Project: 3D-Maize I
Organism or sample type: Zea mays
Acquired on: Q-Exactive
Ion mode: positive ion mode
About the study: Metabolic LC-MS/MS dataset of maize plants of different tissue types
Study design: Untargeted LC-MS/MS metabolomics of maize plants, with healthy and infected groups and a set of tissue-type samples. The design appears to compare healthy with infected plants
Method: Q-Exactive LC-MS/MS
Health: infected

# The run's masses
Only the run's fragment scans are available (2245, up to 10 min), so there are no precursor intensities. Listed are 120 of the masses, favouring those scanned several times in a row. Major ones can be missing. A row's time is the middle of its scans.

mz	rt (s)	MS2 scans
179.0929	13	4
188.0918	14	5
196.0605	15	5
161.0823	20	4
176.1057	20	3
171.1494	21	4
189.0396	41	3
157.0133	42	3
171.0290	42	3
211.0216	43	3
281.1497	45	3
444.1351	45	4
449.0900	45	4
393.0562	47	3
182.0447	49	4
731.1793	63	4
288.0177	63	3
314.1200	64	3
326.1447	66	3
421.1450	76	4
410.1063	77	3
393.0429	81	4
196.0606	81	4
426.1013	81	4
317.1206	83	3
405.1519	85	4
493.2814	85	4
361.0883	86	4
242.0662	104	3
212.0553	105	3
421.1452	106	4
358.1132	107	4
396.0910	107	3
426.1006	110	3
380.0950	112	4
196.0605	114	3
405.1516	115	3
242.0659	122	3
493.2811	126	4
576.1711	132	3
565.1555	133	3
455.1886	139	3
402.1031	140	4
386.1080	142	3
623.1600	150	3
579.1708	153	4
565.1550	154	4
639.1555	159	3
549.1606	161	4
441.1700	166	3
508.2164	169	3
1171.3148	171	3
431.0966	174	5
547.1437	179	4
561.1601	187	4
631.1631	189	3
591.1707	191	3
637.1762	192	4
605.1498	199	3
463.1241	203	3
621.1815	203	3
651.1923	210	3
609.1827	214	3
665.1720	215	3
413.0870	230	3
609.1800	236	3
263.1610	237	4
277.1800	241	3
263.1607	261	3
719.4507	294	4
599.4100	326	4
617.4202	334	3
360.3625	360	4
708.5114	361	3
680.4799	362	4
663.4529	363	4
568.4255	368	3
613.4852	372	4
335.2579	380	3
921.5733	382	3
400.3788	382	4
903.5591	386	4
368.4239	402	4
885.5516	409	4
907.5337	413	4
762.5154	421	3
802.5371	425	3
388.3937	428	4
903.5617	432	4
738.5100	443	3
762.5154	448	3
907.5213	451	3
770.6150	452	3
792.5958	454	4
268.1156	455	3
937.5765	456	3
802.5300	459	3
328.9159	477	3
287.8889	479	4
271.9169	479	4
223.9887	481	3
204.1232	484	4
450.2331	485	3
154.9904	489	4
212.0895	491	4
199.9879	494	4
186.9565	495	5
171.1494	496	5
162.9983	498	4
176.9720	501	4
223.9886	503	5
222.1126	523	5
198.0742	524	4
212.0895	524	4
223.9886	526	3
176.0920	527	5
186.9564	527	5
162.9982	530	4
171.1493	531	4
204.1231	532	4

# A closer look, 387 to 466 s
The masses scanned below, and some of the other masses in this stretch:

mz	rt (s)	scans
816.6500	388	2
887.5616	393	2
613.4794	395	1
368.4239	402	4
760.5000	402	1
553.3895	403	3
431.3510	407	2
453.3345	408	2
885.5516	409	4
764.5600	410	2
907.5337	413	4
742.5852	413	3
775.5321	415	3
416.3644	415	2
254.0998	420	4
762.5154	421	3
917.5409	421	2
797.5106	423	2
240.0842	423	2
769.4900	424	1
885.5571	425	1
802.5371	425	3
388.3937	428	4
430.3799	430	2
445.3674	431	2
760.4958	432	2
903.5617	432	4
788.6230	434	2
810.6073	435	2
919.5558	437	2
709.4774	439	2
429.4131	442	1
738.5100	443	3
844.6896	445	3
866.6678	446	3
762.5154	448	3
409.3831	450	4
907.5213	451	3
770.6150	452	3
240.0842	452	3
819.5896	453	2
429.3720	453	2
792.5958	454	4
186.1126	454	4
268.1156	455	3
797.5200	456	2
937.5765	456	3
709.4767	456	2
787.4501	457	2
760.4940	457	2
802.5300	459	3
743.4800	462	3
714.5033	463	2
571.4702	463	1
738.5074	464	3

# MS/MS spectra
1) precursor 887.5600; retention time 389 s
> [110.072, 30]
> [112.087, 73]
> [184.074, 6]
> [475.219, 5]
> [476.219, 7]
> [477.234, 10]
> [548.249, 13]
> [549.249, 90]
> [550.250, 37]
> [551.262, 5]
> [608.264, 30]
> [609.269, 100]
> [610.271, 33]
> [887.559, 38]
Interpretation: Best ion formula, uncertain: C55H73N4O6+. The selected precursor is its M+2 isotope peak. Estimated probability 0.65.

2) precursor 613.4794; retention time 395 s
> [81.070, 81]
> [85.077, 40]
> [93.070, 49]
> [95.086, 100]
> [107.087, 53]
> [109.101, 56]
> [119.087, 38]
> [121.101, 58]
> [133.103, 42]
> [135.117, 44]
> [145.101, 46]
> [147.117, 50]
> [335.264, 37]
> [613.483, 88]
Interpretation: Best ion formula, uncertain: C39H65O5+. A better scan would help confirm this. Estimated probability 0.55.

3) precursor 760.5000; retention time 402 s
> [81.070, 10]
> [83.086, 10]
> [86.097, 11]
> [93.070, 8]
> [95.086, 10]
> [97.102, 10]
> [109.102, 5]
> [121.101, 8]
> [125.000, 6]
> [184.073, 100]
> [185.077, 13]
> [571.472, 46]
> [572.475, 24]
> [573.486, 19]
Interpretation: By mass alone: 97.102 C7H13+, 95.086 C7H11+, 86.097 C5H12N+, 83.086 C6H11+, 81.070 C6H9+.

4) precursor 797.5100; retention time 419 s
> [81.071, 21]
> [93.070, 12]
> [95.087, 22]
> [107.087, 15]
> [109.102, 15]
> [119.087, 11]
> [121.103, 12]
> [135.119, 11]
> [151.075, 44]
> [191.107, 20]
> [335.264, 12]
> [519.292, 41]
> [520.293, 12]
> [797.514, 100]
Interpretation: By mass alone: 109.102 C8H13+, 93.070 C7H9+, 81.071 C6H9+.

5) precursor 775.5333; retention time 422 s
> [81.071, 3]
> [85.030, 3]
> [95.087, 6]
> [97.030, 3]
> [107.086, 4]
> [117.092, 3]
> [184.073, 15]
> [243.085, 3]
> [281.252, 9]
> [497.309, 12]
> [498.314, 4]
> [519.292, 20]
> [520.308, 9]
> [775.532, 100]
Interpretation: By mass alone: 107.086 C8H11+.

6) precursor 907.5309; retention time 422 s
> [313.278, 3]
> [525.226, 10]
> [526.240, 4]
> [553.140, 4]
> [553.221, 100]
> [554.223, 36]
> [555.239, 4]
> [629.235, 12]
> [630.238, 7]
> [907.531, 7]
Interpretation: Best ion formula, uncertain: C55H72N4NaO6+. Estimated probability 0.51.
Chance of each structure for C55H72N4O6 [M+Na]+:
Pheophytin-b, C=Cc1c(C)c2cc3nc(c4c5[nH]c(cc6nc(cc1[nH]2)C(C=O)=C6CC)c(C)c5C(=O)C4C(=O)OC)C(CCC(=O)OCC=C(C)CCCC(C)CCCC(C)CCCC(C)C)C3C: 0.13
something else: 0.87

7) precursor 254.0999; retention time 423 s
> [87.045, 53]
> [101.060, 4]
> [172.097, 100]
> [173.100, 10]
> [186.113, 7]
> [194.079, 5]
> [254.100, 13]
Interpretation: [M+Na]+ of C10H17NO5; best candidate, uncertain: 2-[acetyl(2-acetyloxyethyl)amino]ethyl acetate, CC(=O)OCCN(CCOC(C)=O)C(C)=O. Estimated probability 0.65.
Chance of each structure for C10H17NO5 [M+Na]+:
2-[acetyl(2-acetyloxyethyl)amino]ethyl acetate, CC(=O)OCCN(CCOC(C)=O)C(C)=O: 0.65
something else: 0.35

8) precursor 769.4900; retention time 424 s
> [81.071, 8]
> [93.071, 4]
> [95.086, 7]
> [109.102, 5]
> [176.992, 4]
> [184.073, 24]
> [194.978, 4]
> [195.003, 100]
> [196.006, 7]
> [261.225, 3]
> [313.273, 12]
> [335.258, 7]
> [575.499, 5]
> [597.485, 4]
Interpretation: By mass alone: 109.102 C8H13+, 95.086 C7H11+.

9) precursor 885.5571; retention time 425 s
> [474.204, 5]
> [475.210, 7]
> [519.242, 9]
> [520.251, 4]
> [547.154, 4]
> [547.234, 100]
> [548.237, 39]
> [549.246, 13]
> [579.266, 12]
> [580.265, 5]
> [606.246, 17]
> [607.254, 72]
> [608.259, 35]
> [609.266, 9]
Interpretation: Ion C55H73N4O6+, likely [M+H]+ of C55H72N4O6; structure open. A better scan would help confirm this. Estimated probability 0.75.

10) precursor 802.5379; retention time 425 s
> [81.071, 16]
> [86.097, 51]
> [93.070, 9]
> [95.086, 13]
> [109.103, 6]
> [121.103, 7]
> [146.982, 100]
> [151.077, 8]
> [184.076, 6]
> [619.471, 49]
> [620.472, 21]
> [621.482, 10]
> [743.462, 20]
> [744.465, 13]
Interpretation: Tentatively the lipid PC 36:5 (C44H78NO8P, [M+Na]+). This ion alone may not settle the call. Estimated probability 0.64.

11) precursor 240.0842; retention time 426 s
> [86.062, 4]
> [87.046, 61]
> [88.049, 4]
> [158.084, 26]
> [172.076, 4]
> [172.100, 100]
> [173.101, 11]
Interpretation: The ion is C9H15NNaO5+. This ion alone may not settle the call. Much of the strong signal is not assigned to this ion.

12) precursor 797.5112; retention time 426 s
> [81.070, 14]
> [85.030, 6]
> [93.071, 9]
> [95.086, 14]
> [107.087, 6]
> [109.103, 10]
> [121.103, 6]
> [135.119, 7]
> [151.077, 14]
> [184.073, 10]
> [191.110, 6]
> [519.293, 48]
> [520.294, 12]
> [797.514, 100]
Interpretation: By mass alone: 95.086 C7H11+, 81.070 C6H9+.

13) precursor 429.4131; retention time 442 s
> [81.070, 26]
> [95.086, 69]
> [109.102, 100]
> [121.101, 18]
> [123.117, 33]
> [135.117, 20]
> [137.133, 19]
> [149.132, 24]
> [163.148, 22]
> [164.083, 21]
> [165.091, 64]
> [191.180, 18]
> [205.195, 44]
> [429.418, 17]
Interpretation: By mass alone: 149.132 C11H17+, 123.117 C9H15+, 109.102 C8H13+, 95.086 C7H11+, 81.070 C6H9+.

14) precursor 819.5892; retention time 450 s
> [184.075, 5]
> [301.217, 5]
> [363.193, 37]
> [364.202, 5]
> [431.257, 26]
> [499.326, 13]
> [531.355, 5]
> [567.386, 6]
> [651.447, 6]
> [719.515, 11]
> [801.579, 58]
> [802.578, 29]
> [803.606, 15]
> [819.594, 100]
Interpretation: Losses from the precursor: H2O to 801.579.

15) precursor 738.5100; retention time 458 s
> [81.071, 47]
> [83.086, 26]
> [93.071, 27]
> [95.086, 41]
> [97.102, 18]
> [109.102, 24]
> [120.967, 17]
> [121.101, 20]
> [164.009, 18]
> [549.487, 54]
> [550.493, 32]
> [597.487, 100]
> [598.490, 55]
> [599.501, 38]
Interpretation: PE 36:5, C41H72NO8P, [M+H]+; phosphatidylethanolamine by its class-specific fragments. Only the total of carbons and double bonds is known.

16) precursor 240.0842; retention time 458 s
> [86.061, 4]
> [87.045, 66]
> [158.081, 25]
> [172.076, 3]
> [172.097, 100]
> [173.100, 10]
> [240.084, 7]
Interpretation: Ion C9H15NNaO5+, likely [M+Na]+ of C9H15NO5; structure open. This ion alone may not settle the call. Estimated probability 0.92.

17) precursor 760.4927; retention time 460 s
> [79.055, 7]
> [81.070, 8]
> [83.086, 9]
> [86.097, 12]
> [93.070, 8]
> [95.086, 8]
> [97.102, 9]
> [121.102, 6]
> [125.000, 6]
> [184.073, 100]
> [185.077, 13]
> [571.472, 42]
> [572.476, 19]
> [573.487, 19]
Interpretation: Best ion formula, uncertain: C41H72NNaO8P+. This ion alone may not settle the call. Estimated probability 0.52.

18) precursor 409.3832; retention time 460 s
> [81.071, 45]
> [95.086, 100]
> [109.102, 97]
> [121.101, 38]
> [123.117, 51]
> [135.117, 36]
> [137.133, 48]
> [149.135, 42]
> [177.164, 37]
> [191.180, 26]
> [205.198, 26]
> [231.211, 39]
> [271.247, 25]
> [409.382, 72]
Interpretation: The ion is C30H49+. Estimated probability 1.00.

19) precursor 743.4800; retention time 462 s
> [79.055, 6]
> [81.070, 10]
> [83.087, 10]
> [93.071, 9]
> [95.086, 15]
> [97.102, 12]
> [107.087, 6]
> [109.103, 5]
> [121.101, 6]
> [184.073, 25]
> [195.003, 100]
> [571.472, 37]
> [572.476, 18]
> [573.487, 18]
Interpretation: Formula only (level 4): C38H73O10P, [M+Na]+.

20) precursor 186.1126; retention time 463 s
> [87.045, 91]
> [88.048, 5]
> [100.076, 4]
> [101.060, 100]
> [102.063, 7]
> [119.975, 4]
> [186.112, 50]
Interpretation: The ion is C9H16NO3+. Estimated probability 0.99.

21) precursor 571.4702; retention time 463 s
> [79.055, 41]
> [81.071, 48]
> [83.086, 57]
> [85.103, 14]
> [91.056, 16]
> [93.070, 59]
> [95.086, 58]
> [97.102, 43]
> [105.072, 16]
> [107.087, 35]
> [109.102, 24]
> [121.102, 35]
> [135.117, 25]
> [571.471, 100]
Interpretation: Best ion formula, uncertain: C37H63O4+.

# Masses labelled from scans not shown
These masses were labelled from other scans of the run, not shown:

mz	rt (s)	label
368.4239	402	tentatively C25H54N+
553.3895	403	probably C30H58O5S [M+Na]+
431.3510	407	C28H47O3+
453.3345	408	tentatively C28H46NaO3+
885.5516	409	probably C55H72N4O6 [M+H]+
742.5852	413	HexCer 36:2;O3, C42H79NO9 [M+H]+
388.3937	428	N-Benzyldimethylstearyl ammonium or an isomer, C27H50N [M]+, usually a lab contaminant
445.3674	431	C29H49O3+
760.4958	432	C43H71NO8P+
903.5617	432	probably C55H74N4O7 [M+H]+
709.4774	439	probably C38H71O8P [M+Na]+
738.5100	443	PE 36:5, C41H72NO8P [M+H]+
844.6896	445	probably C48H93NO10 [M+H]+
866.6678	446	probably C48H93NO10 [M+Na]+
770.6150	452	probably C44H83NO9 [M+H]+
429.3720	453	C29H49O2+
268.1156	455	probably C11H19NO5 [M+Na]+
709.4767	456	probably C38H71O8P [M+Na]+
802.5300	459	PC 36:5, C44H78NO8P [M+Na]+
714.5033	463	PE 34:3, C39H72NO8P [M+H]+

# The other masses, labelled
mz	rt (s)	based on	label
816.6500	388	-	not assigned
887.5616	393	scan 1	perhaps an isotope peak of C55H73N4O6+
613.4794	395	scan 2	tentatively C39H65O5+
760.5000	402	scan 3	not assigned
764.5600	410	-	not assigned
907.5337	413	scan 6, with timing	probably [M+Na]+ of the molecule that gives 885.5516 (C55H72N4O6)
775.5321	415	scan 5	not assigned
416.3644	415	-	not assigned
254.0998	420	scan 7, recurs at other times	tentatively 2-[acetyl(2-acetyloxyethyl)amino]ethyl acetate, C10H17NO5 [M+Na]+, usually a lab contaminant (perhaps background, or a peak's tail)
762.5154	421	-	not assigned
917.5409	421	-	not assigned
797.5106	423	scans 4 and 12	not assigned
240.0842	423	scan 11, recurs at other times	probably C9H15NNaO5+ (the spectrum may be mixed) (perhaps background, or a peak's tail)
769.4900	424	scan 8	not assigned
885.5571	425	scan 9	probably C55H72N4O6 [M+H]+
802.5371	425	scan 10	tentatively PC 36:5, C44H78NO8P [M+Na]+
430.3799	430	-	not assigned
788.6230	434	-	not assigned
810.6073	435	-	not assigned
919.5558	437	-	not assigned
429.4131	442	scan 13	not assigned
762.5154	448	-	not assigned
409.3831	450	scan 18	C30H49+
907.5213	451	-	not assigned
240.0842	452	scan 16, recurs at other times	probably C9H15NO5 [M+Na]+ (perhaps background, or a peak's tail)
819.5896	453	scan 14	not assigned
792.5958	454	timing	probably [M+Na]+ of the molecule that gives 770.6150 (C44H83NO9)
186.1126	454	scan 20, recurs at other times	C9H16NO3+ (perhaps background, or a peak's tail)
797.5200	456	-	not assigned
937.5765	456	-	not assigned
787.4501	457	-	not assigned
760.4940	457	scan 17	tentatively C41H72NNaO8P+
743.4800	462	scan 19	probably C38H73O10P [M+Na]+
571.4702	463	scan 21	tentatively C37H63O4+
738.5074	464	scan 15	PE 36:5, C41H72NO8P [M+H]+

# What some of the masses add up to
- At 409 s, 2 masses probably come from one molecule, C55H72N4O6: 885.5516 [M+H]+ and 907.5337 [M+Na]+.
- At 452 s, 2 masses probably come from one molecule, C44H83NO9: 770.6150 [M+H]+ and 792.5958 [M+Na]+.